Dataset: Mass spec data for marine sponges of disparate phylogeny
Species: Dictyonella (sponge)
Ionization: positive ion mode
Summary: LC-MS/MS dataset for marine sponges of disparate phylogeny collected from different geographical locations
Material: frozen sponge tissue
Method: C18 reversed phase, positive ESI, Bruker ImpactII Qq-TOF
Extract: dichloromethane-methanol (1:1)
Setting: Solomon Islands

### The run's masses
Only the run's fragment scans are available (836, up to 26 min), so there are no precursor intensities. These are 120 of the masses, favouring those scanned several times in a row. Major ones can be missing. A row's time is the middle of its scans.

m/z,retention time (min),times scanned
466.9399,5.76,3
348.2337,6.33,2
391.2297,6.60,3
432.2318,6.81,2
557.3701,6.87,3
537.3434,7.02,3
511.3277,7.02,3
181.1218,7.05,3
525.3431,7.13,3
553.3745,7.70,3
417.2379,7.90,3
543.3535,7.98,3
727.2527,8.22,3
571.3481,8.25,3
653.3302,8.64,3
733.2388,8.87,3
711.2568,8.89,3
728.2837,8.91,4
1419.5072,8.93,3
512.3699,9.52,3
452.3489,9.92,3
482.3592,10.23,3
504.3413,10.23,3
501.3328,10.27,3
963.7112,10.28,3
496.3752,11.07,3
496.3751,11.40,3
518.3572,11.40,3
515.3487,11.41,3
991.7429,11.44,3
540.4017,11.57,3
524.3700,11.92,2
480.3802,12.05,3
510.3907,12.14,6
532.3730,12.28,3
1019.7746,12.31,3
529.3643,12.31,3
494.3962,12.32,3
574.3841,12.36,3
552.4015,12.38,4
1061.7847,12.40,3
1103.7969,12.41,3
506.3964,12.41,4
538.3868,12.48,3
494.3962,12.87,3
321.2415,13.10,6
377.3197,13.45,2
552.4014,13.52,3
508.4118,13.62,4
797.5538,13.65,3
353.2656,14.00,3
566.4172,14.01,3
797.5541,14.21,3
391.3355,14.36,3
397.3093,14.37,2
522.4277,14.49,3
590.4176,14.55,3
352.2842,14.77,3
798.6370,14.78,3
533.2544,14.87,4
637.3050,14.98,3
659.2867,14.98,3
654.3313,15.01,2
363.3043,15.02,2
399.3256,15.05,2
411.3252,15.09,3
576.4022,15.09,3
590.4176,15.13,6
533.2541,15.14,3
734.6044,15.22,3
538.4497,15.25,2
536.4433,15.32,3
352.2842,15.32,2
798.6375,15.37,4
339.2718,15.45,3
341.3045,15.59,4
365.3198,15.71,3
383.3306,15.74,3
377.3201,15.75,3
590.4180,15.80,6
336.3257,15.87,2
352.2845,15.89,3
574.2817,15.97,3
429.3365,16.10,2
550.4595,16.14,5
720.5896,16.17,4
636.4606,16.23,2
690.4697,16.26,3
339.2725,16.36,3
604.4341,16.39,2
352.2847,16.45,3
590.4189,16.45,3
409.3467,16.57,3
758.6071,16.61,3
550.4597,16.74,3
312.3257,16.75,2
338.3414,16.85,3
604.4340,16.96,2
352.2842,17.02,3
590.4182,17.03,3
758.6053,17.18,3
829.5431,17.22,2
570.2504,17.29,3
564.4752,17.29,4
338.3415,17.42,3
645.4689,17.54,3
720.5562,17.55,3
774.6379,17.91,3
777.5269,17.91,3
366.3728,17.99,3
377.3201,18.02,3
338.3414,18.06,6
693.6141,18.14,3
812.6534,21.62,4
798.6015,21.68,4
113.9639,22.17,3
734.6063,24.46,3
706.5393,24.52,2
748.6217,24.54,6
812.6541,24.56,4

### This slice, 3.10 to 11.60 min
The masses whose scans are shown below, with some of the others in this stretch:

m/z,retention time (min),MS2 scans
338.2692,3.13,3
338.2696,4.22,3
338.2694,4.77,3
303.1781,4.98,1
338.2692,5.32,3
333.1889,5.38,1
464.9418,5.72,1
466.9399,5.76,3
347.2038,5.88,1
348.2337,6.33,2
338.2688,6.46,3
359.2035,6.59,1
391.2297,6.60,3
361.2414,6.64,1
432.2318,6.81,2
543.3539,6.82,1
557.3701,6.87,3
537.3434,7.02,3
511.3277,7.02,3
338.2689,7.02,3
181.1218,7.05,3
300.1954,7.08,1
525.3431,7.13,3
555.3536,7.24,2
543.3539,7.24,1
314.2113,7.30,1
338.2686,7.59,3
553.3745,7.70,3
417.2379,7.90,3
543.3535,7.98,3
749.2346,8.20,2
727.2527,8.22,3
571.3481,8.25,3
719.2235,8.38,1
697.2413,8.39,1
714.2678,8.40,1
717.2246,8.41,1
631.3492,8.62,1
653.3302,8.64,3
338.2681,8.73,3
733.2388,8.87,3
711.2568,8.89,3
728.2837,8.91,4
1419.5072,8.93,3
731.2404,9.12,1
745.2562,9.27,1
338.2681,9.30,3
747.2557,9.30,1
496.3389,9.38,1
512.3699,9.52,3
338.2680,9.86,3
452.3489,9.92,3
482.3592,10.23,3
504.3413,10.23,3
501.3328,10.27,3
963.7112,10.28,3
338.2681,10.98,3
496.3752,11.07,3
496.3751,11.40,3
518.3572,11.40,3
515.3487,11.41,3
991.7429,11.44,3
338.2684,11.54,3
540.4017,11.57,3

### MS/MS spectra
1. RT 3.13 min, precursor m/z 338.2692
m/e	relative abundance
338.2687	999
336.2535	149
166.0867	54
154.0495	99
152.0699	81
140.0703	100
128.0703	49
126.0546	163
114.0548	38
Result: [M+H]+ of C20H35NO3; probably CCCCCCCCCCCCCC(=O)c1c(O)c(C)n(C)c1O or a near isomer. Confidence 0.75.
Chance of each structure for C20H35NO3 [M+H]+: CCCCCCCCCCCCCC(=O)c1c(O)c(C)n(C)c1O (0.19); CC(C)CCCCCCCCCCC(O)=C1C(=O)C(C)N(C)C1=O (in silico) (0.07); 3-(1-hydroxypentadecylidene)-1-methylpyrrolidine-2,4-dione, CCCCCCCCCCCCCCC(O)=C1C(=O)CN(C)C1=O (0.05); CCC(C)CCCCCCCCCCC(O)=C1C(=O)CN(C)C1=O (0.04); other (0.65)
Assigned peaks: 338.2687 C20H36NO3+ (precursor); 166.0867 C9H12NO2+; 154.0495 C7H8NO3+; 152.0699 C8H10NO2+; 140.0703 C7H10NO2+; 128.0703 C6H10NO2+; 126.0546 C6H8NO2+; 114.0548 C5H8NO2+

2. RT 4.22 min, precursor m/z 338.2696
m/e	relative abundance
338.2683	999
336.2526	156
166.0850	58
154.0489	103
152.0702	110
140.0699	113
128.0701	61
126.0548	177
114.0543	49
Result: [M+H]+ of C20H35NO3; probably CCCCCCCCCCCCCC(=O)c1c(O)c(C)n(C)c1O or a near isomer. Confidence 0.75.
Chance of each structure for C20H35NO3 [M+H]+: CCCCCCCCCCCCCC(=O)c1c(O)c(C)n(C)c1O (0.19); CC(C)CCCCCCCCCCC(O)=C1C(=O)C(C)N(C)C1=O (in silico) (0.07); 3-(1-hydroxypentadecylidene)-1-methylpyrrolidine-2,4-dione, CCCCCCCCCCCCCCC(O)=C1C(=O)CN(C)C1=O (0.05); CCC(C)CCCCCCCCCCC(O)=C1C(=O)CN(C)C1=O (0.04); other (0.65)
Assigned peaks: 338.2683 C20H36NO3+ (precursor); 166.0850 C9H12NO2+; 154.0489 C7H8NO3+; 152.0702 C8H10NO2+; 140.0699 C7H10NO2+; 128.0701 C6H10NO2+; 126.0548 C6H8NO2+; 114.0543 C5H8NO2+

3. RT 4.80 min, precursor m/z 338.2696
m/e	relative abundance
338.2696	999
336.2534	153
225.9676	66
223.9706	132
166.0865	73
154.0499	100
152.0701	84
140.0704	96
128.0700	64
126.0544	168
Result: [M+H]+ of C20H35NO3; probably CCCCCCCCCCCCCC(=O)c1c(O)c(C)n(C)c1O or a near isomer. Confidence 0.73.
Chance of each structure for C20H35NO3 [M+H]+: CCCCCCCCCCCCCC(=O)c1c(O)c(C)n(C)c1O (0.18); CC(C)CCCCCCCCCCC(O)=C1C(=O)C(C)N(C)C1=O (in silico) (0.07); 3-(1-hydroxypentadecylidene)-1-methylpyrrolidine-2,4-dione, CCCCCCCCCCCCCCC(O)=C1C(=O)CN(C)C1=O (0.05); CCC(C)CCCCCCCCCCC(O)=C1C(=O)CN(C)C1=O (0.04); other (0.66)
Assigned peaks: 338.2696 C20H36NO3+ (precursor); 166.0865 C9H12NO2+; 154.0499 C7H8NO3+; 152.0701 C8H10NO2+; 140.0704 C7H10NO2+; 128.0700 C6H10NO2+; 126.0544 C6H8NO2+

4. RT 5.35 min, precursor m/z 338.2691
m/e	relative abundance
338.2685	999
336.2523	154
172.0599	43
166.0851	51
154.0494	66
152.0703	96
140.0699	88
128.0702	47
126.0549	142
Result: Composition C20H36NO3+; not identified further. Confidence 1.00.
Assigned peaks: 338.2685 C20H36NO3+ (precursor); 166.0851 C9H12NO2+; 154.0494 C7H8NO3+; 152.0703 C8H10NO2+; 140.0699 C7H10NO2+; 128.0702 C6H10NO2+; 126.0549 C6H8NO2+

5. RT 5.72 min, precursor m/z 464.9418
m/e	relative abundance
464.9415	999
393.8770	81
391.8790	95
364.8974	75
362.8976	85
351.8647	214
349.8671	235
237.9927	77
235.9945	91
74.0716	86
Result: Likely inorganic or metal-containing ion. Confidence 0.80.

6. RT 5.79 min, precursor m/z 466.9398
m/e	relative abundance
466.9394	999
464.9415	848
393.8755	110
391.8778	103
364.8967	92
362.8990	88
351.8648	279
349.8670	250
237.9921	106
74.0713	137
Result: Likely inorganic or metal-containing ion. Confidence 0.80.

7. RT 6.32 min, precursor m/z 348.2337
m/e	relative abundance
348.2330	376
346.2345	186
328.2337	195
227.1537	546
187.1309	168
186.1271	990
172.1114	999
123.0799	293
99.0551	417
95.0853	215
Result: Low-mass fragments fit 172.1114 C12H14N+, 123.0799 C8H11O+, 99.0551 C4H7N2O+, 95.0853 C7H11+.

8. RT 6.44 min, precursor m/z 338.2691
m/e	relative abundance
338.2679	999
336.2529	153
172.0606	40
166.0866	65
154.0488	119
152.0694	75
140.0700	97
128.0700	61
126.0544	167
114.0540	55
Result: [M+H]+ of C20H35NO3; probably CCCCCCCCCCCCCC(=O)c1c(O)c(C)n(C)c1O or a near isomer. Confidence 0.75.
Chance of each structure for C20H35NO3 [M+H]+: CCCCCCCCCCCCCC(=O)c1c(O)c(C)n(C)c1O (0.19); CC(C)CCCCCCCCCCC(O)=C1C(=O)C(C)N(C)C1=O (in silico) (0.07); 3-(1-hydroxypentadecylidene)-1-methylpyrrolidine-2,4-dione, CCCCCCCCCCCCCCC(O)=C1C(=O)CN(C)C1=O (0.05); CCC(C)CCCCCCCCCCC(O)=C1C(=O)CN(C)C1=O (0.04); other (0.65)
Assigned peaks: 338.2679 C20H36NO3+ (precursor); 166.0866 C9H12NO2+; 154.0488 C7H8NO3+; 152.0694 C8H10NO2+; 140.0700 C7H10NO2+; 128.0700 C6H10NO2+; 126.0544 C6H8NO2+; 114.0540 C5H8NO2+

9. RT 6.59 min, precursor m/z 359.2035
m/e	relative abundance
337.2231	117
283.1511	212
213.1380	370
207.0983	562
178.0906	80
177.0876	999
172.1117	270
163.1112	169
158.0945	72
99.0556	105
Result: Composition C14H27N6O5+; not identified further. Confidence 0.95. Class: Organonitrogen compounds. This scan alone may not settle the call.
Assigned peaks: 283.1511 C11H19N6O3+; 177.0876 C7H9N6+; 99.0556 C4H7N2O+

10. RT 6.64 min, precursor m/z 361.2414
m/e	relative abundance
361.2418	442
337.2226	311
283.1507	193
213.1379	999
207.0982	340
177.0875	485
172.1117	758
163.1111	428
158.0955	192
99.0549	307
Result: Low-mass fragments fit 172.1117 C12H14N+, 158.0955 C11H12N+, 99.0549 C4H7N2O+.

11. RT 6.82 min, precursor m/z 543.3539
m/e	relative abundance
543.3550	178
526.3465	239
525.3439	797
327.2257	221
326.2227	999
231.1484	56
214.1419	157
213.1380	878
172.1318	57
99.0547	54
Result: Neutral losses: H2O to 525.3439. Low-mass fragments fit 99.0547 C4H7N2O+. Ranked ion formulas (unconfirmed): C30H47N4O5+, score 0.30.

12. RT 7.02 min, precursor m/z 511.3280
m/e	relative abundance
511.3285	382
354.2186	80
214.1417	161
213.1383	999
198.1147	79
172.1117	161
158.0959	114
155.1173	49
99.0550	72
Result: Low-mass fragments fit 172.1117 C12H14N+, 158.0959 C11H12N+, 99.0550 C4H7N2O+.

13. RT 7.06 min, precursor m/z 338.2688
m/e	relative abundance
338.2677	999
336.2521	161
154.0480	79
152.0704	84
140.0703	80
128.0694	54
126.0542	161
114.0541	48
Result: [M+H]+ of C20H35NO3; probably CCCCCCCCCCCCCC(=O)c1c(O)c(C)n(C)c1O or a near isomer. Confidence 0.75.
Chance of each structure for C20H35NO3 [M+H]+: CCCCCCCCCCCCCC(=O)c1c(O)c(C)n(C)c1O (0.19); CC(C)CCCCCCCCCCC(O)=C1C(=O)C(C)N(C)C1=O (in silico) (0.07); 3-(1-hydroxypentadecylidene)-1-methylpyrrolidine-2,4-dione, CCCCCCCCCCCCCCC(O)=C1C(=O)CN(C)C1=O (0.05); CCC(C)CCCCCCCCCCC(O)=C1C(=O)CN(C)C1=O (0.04); other (0.65)
Assigned peaks: 338.2677 C20H36NO3+ (precursor); 152.0704 C8H10NO2+; 140.0703 C7H10NO2+; 128.0694 C6H10NO2+; 126.0542 C6H8NO2+; 114.0541 C5H8NO2+

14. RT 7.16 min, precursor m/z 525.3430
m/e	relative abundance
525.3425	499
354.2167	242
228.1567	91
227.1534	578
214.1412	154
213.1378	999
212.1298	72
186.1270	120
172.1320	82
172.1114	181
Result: Ion formula probably C30H45N4O4+. Confidence 0.69.
Chance of each structure for C30H44N4O4 [M+H]+: CC(=CC(C(C)C)N(C)C(=O)C(NC(=O)C1N(C)Cc2[nH]c3ccccc3c2C1(C)C)C(C)(C)C)C(=O)O (0.12); CC(=CC(C(C)C)N(C)C(=O)C(NC(=O)C1N(C)Cc2c(c3ccccc3n2C)C1(C)C)C(C)C)C(=O)O (in silico) (0.09); CC(=CC(C(C)C)N(C)C(=O)C(NC(=O)C1NCc2c(c3ccccc3n2C)C1(C)C)C(C)(C)C)C(=O)O (0.08); other (0.71)
Assigned peaks: 525.3425 C30H45N4O4+ (precursor); 354.2167 C21H28N3O2+; 227.1534 C15H19N2+; 213.1378 C14H17N2+; 186.1270 C13H16N+; 172.1320 C9H18NO2+; 172.1114 C12H14N+

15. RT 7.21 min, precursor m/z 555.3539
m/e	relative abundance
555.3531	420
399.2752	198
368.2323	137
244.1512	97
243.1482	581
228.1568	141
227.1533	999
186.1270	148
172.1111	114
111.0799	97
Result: Low-mass fragments fit 172.1111 C12H14N+, 111.0799 C7H11O+.

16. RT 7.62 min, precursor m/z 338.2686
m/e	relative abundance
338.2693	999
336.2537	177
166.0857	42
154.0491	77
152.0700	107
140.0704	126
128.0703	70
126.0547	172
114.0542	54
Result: Composition C20H36NO3+; not identified further. Confidence 1.00.
Assigned peaks: 338.2693 C20H36NO3+ (precursor); 166.0857 C9H12NO2+; 154.0491 C7H8NO3+; 152.0700 C8H10NO2+; 140.0704 C7H10NO2+; 128.0703 C6H10NO2+; 126.0547 C6H8NO2+; 114.0542 C5H8NO2+

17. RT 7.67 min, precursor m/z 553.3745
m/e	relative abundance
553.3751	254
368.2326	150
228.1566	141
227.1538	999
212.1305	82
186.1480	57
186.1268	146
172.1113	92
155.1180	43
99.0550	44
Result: Ion C32H49N4O4+, likely [M+H]+ of C32H48N4O4; structure open. Confidence 0.85. Class: Carboxylic acids and derivatives.
Chance of each structure for C32H48N4O4 [M+H]+: COC(=O)C(C)=CC(C(C)C)N(C)C(=O)C(NC(=O)C1N(C)Cc2c(c3ccccc3n2C)C1(C)C)C(C)(C)C (0.46); other (0.54)
Assigned peaks: 553.3751 C32H49N4O4+ (precursor); 368.2326 C22H30N3O2+; 227.1538 C15H19N2+; 186.1480 C10H20NO2+; 186.1268 C13H16N+; 172.1113 C12H14N+; 155.1180 C8H15N2O+; 99.0550 C4H7N2O+

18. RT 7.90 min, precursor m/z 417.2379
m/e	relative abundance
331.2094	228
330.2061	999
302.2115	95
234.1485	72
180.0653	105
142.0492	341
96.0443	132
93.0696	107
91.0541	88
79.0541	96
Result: Ranked ion formulas (unconfirmed): C23H33N2O5+, score 0.71. Top candidate: [M+H]+ of C23H32N2O5. If C23H33N2O5+: assigned product ions: 330.2061 C20H28NO3+, 302.2115 C19H28NO2+, 234.1485 C14H20NO2+, 180.0653 C9H10NO3+, 142.0492 C6H8NO3+, 96.0443 C5H6NO+, 93.0696 C7H9+, 91.0541 C7H7+, 79.0541 C6H7+.

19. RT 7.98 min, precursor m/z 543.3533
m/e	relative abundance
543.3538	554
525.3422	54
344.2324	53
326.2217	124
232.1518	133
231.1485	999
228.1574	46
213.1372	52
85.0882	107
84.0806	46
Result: Ranked ion formulas (unconfirmed): C30H47N4O5+, score 0.38.

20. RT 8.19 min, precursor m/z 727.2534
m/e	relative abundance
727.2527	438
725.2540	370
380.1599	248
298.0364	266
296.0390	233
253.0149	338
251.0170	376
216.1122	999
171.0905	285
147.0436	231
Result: Low-mass fragments fit 171.0905 C11H11N2+.

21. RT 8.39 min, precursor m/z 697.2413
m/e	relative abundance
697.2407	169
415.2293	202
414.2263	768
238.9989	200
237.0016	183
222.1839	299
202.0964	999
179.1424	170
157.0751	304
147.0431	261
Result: Low-mass fragments fit 157.0751 C10H9N2+.

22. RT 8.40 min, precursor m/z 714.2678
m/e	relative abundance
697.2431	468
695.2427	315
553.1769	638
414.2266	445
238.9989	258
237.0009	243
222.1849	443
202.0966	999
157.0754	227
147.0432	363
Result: Low-mass fragments fit 157.0754 C10H9N2+. Ranked ion formulas (unconfirmed): C29H45N3NaO16+, score 0.19.

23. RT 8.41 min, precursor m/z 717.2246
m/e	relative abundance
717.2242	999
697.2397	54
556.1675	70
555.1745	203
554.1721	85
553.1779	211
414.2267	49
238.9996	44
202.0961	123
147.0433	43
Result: Ranked ion formulas (unconfirmed): C35H38N2NaO13+, score 0.14.

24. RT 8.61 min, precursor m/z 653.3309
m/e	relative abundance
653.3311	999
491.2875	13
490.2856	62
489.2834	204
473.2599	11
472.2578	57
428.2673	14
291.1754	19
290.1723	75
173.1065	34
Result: Ion C36H46N4NaO6+, likely [M+Na]+ of C36H46N4O6; structure open. Confidence 0.70.
Assigned peaks: 653.3311 C36H46N4NaO6+ (precursor); 290.1723 C15H25NNaO3+; 173.1065 C11H13N2+

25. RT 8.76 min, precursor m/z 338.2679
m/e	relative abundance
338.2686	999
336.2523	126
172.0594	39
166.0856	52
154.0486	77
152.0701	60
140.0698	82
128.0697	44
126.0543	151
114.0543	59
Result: [M+H]+ of C20H35NO3; probably CCCCCCCCCCCCCC(=O)c1c(O)c(C)n(C)c1O or a near isomer. Confidence 0.75.
Chance of each structure for C20H35NO3 [M+H]+: CCCCCCCCCCCCCC(=O)c1c(O)c(C)n(C)c1O (0.19); CC(C)CCCCCCCCCCC(O)=C1C(=O)C(C)N(C)C1=O (in silico) (0.07); 3-(1-hydroxypentadecylidene)-1-methylpyrrolidine-2,4-dione, CCCCCCCCCCCCCCC(O)=C1C(=O)CN(C)C1=O (0.05); CCC(C)CCCCCCCCCCC(O)=C1C(=O)CN(C)C1=O (0.04); other (0.65)
Assigned peaks: 338.2686 C20H36NO3+ (precursor); 166.0856 C9H12NO2+; 154.0486 C7H8NO3+; 152.0701 C8H10NO2+; 140.0698 C7H10NO2+; 128.0697 C6H10NO2+; 126.0543 C6H8NO2+; 114.0543 C5H8NO2+

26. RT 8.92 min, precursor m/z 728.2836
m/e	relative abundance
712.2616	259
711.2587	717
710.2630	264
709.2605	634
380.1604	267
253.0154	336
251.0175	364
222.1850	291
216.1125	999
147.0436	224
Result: No confident match or formula.

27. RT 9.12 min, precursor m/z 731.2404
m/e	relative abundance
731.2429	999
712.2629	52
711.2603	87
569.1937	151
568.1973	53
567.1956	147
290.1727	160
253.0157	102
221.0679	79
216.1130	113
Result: Tentatively Jasplakinolide, CC1=CC(C)CC(C)OC(=O)CC(c2ccc(O)cc2)N=C(O)C(Cc2c(Br)[nH]c3ccccc23)N(C)C(=O)C(C)N=C(O)C(C)C1 (C36H45BrN4O6, [M+Na]+). Confidence 0.52.
Chance of each structure for C36H45BrN4O6 [M+Na]+: Jasplakinolide, CC1=CC(C)CC(C)OC(=O)CC(c2ccc(O)cc2)N=C(O)C(Cc2c(Br)[nH]c3ccccc23)N(C)C(=O)C(C)N=C(O)C(C)C1 (0.52); other (0.48)
Assigned peaks: 731.2429 C36H45BrN4NaO6+ (precursor); 290.1727 C15H25NNaO3+; 221.0679 C12H10N2NaO+; 216.1130 C12H14N3O+

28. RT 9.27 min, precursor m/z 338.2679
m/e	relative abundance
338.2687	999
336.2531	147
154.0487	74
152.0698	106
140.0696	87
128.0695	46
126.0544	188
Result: [M+H]+ of C20H35NO3; probably CCCCCCCCCCCCCC(=O)c1c(O)c(C)n(C)c1O or a near isomer. Confidence 0.75.
Chance of each structure for C20H35NO3 [M+H]+: CCCCCCCCCCCCCC(=O)c1c(O)c(C)n(C)c1O (0.19); CC(C)CCCCCCCCCCC(O)=C1C(=O)C(C)N(C)C1=O (in silico) (0.07); 3-(1-hydroxypentadecylidene)-1-methylpyrrolidine-2,4-dione, CCCCCCCCCCCCCCC(O)=C1C(=O)CN(C)C1=O (0.05); CCC(C)CCCCCCCCCCC(O)=C1C(=O)CN(C)C1=O (0.04); other (0.65)
Assigned peaks: 338.2687 C20H36NO3+ (precursor); 154.0487 C7H8NO3+; 152.0698 C8H10NO2+; 140.0696 C7H10NO2+; 128.0695 C6H10NO2+; 126.0544 C6H8NO2+

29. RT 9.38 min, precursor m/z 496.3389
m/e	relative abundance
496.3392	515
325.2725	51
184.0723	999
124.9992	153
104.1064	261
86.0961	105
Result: lysophosphatidylcholine; LPC 16:0; C24H50NO7P; [M+H]+.
Assigned peaks: 496.3392 C24H51NO7P+ (precursor); 325.2725 C20H37O3+; 124.9992 C2H6O4P+; 104.1064 C5H14NO+; 86.0961 C5H12N+

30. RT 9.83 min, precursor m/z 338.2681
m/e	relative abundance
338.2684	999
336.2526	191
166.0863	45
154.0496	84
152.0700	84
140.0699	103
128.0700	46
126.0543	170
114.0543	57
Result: Composition C20H36NO3+; not identified further. Confidence 1.00.
Assigned peaks: 338.2684 C20H36NO3+ (precursor); 166.0863 C9H12NO2+; 154.0496 C7H8NO3+; 152.0700 C8H10NO2+; 140.0699 C7H10NO2+; 128.0700 C6H10NO2+; 126.0543 C6H8NO2+; 114.0543 C5H8NO2+

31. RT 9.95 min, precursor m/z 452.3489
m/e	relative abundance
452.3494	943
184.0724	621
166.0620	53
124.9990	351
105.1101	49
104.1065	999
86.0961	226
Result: [M+H]+ of C23H50NO5P; a weak lead is 8-decoxyoctyl 2-(trimethylazaniumyl)ethyl phosphate, CCCCCCCCCCOCCCCCCCCOP(=O)([O-])OCC[N+](C)(C)C or something close to it. Confidence 0.50.
Assigned peaks: 452.3494 C23H51NO5P+ (precursor); 166.0620 C5H13NO3P+; 124.9990 C2H6O4P+; 104.1065 C5H14NO+; 86.0961 C5H12N+

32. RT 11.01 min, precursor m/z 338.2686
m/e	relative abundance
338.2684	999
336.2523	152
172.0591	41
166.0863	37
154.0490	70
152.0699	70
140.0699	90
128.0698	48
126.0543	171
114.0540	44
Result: [M+H]+ of C20H35NO3; probably CCCCCCCCCCCCCC(=O)c1c(O)c(C)n(C)c1O or a near isomer. Confidence 0.75.
Chance of each structure for C20H35NO3 [M+H]+: CCCCCCCCCCCCCC(=O)c1c(O)c(C)n(C)c1O (0.19); CC(C)CCCCCCCCCCC(O)=C1C(=O)C(C)N(C)C1=O (in silico) (0.07); 3-(1-hydroxypentadecylidene)-1-methylpyrrolidine-2,4-dione, CCCCCCCCCCCCCCC(O)=C1C(=O)CN(C)C1=O (0.05); CCC(C)CCCCCCCCCCC(O)=C1C(=O)CN(C)C1=O (0.04); other (0.65)
Assigned peaks: 338.2684 C20H36NO3+ (precursor); 166.0863 C9H12NO2+; 154.0490 C7H8NO3+; 152.0699 C8H10NO2+; 140.0699 C7H10NO2+; 128.0698 C6H10NO2+; 126.0543 C6H8NO2+; 114.0540 C5H8NO2+

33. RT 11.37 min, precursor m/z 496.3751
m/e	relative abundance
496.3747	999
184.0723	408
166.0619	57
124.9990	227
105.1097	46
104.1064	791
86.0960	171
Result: Likely the lipid LPC O-17:0 (C25H54NO6P, [M+H]+). Confidence 0.79.
Assigned peaks: 496.3747 C25H55NO6P+ (precursor); 166.0619 C5H13NO3P+; 124.9990 C2H6O4P+; 104.1064 C5H14NO+; 86.0960 C5H12N+

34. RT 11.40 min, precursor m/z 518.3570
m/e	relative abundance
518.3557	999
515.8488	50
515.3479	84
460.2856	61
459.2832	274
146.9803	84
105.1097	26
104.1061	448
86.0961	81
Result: Comes out with scan 33, and the two masses fit one molecule, C25H54NO6P, as [M+H]+ there and [M+Na]+ here. Likely the lipid LPC O-17:0 (C25H54NO6P, [M+Na]+). Confidence 0.73.
Assigned peaks: 518.3557 C25H54NNaO6P+ (precursor); 459.2832 C22H45NaO6P+; 104.1061 C5H14NO+; 86.0961 C5H12N+

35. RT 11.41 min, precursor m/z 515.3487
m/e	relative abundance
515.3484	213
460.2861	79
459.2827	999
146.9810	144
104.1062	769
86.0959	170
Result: Low-mass fragments fit 104.1062 C5H14NO+, 86.0959 C5H12N+. Possible markers: 104.1062 (choline), 86.0959 (leucine or isoleucine immonium).

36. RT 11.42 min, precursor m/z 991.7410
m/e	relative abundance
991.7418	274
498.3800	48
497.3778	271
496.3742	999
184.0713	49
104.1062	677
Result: Comes out with scan 33, and the two masses fit one molecule, C25H54NO6P, as [M+H]+ there and [2M+H]+ here. The ion is then C50H109N2O12P2+.
Assigned peaks: 991.7418 C50H109N2O12P2+ (precursor); 496.3742 C25H55NO6P+; 104.1062 C5H14NO+

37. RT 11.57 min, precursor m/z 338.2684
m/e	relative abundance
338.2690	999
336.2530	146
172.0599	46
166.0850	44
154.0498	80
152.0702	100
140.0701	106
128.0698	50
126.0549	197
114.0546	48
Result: [M+H]+ of C20H35NO3; probably CCCCCCCCCCCCCC(=O)c1c(O)c(C)n(C)c1O or a near isomer. Confidence 0.75.
Chance of each structure for C20H35NO3 [M+H]+: CCCCCCCCCCCCCC(=O)c1c(O)c(C)n(C)c1O (0.19); CC(C)CCCCCCCCCCC(O)=C1C(=O)C(C)N(C)C1=O (in silico) (0.07); 3-(1-hydroxypentadecylidene)-1-methylpyrrolidine-2,4-dione, CCCCCCCCCCCCCCC(O)=C1C(=O)CN(C)C1=O (0.05); CCC(C)CCCCCCCCCCC(O)=C1C(=O)CN(C)C1=O (0.04); other (0.65)
Assigned peaks: 338.2690 C20H36NO3+ (precursor); 166.0850 C9H12NO2+; 154.0498 C7H8NO3+; 152.0702 C8H10NO2+; 140.0701 C7H10NO2+; 128.0698 C6H10NO2+; 126.0549 C6H8NO2+; 114.0546 C5H8NO2+

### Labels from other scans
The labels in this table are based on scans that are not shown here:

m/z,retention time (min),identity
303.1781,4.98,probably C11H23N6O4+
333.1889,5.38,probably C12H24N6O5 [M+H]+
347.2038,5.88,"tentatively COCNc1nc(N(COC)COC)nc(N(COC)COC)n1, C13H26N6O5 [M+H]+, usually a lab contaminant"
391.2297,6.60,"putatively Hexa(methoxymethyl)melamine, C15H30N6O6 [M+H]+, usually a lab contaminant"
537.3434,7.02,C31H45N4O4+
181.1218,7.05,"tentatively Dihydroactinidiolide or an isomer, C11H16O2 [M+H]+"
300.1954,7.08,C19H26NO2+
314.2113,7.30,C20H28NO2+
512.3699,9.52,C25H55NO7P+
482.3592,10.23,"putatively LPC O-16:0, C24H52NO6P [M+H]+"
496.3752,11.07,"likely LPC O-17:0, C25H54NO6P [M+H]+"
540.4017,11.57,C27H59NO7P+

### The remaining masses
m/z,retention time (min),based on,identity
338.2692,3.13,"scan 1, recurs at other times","likely CCCCCCCCCCCCCC(=O)c1c(O)c(C)n(C)c1O or an isomer, C20H35NO3 [M+H]+ (perhaps background, or a peak's tail)"
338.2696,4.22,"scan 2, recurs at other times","likely CCCCCCCCCCCCCC(=O)c1c(O)c(C)n(C)c1O or an isomer, C20H35NO3 [M+H]+ (perhaps background, or a peak's tail)"
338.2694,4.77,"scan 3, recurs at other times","likely CCCCCCCCCCCCCC(=O)c1c(O)c(C)n(C)c1O or an isomer, C20H35NO3 [M+H]+ (perhaps background, or a peak's tail)"
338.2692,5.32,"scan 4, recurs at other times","C20H36NO3+ (perhaps background, or a peak's tail)"
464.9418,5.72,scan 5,probably an inorganic or metal-containing ion
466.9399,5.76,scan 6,probably an inorganic or metal-containing ion
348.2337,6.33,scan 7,unknown
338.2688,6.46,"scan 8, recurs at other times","likely CCCCCCCCCCCCCC(=O)c1c(O)c(C)n(C)c1O or an isomer, C20H35NO3 [M+H]+ (perhaps background, or a peak's tail)"
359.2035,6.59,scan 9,probably C14H27N6O5+
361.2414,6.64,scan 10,unknown
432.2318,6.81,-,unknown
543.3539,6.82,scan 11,unknown
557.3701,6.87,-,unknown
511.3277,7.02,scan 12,unknown
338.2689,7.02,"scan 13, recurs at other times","likely CCCCCCCCCCCCCC(=O)c1c(O)c(C)n(C)c1O or an isomer, C20H35NO3 [M+H]+ (perhaps background, or a peak's tail)"
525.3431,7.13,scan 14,tentatively C30H45N4O4+
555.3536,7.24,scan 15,unknown
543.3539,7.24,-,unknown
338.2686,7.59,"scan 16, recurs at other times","C20H36NO3+ (perhaps background, or a peak's tail)"
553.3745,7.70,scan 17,probably C32H48N4O4 [M+H]+
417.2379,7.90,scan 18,unknown
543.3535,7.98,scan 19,unknown
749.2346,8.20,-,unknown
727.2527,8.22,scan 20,unknown
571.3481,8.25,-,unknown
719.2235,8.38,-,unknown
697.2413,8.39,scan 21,unknown
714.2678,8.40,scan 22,unknown
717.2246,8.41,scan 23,unknown
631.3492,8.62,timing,probably [M+H]+ of the molecule that gives 653.3302 (C36H46N4O6)
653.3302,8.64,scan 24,probably C36H46N4O6 [M+Na]+
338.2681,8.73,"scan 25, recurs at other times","likely CCCCCCCCCCCCCC(=O)c1c(O)c(C)n(C)c1O or an isomer, C20H35NO3 [M+H]+ (perhaps background, or a peak's tail)"
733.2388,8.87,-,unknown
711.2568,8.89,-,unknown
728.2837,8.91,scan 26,unknown
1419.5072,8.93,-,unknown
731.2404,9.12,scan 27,"tentatively Jasplakinolide, C36H45BrN4O6 [M+Na]+"
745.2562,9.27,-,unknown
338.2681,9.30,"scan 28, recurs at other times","likely CCCCCCCCCCCCCC(=O)c1c(O)c(C)n(C)c1O or an isomer, C20H35NO3 [M+H]+ (perhaps background, or a peak's tail)"
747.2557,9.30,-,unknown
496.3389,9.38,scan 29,"LPC 16:0, C24H50NO7P [M+H]+"
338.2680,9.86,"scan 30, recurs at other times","C20H36NO3+ (perhaps background, or a peak's tail)"
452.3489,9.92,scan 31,"tentatively 8-decoxyoctyl 2-(trimethylazaniumyl)ethyl phosphate or an isomer, C23H50NO5P [M+H]+, usually a lab contaminant"
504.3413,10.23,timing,probably [M+Na]+ of the molecule that gives 482.3592 (putatively LPC O-16:0)
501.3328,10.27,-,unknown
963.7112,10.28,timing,probably [2M+H]+ of the molecule that gives 482.3592 (putatively LPC O-16:0)
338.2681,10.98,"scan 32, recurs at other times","likely CCCCCCCCCCCCCC(=O)c1c(O)c(C)n(C)c1O or an isomer, C20H35NO3 [M+H]+ (perhaps background, or a peak's tail)"
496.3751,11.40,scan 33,"likely LPC O-17:0, C25H54NO6P [M+H]+"
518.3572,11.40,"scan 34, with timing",probably [M+Na]+ of the molecule that gives 496.3751 (likely LPC O-17:0)
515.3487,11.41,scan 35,unknown
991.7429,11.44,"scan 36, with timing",probably [2M+H]+ of the molecule that gives 496.3751 (likely LPC O-17:0)
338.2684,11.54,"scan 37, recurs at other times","likely CCCCCCCCCCCCCC(=O)c1c(O)c(C)n(C)c1O or an isomer, C20H35NO3 [M+H]+ (perhaps background, or a peak's tail)"

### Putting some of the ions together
- At 8.64 min, 2 masses probably come from one molecule, C36H46N4O6: 653.3302 [M+Na]+ and 631.3492 [M+H]+.
- At 10.23 min, 3 masses probably come from one molecule, putatively LPC O-16:0 (C24H52NO6P): 482.3592 [M+H]+, 504.3413 [M+Na]+ and 963.7112 [2M+H]+.
- At 11.40 min, 3 masses probably come from one molecule, likely LPC O-17:0 (C25H54NO6P): 496.3751 [M+H]+, 518.3572 [M+Na]+ and 991.7429 [2M+H]+.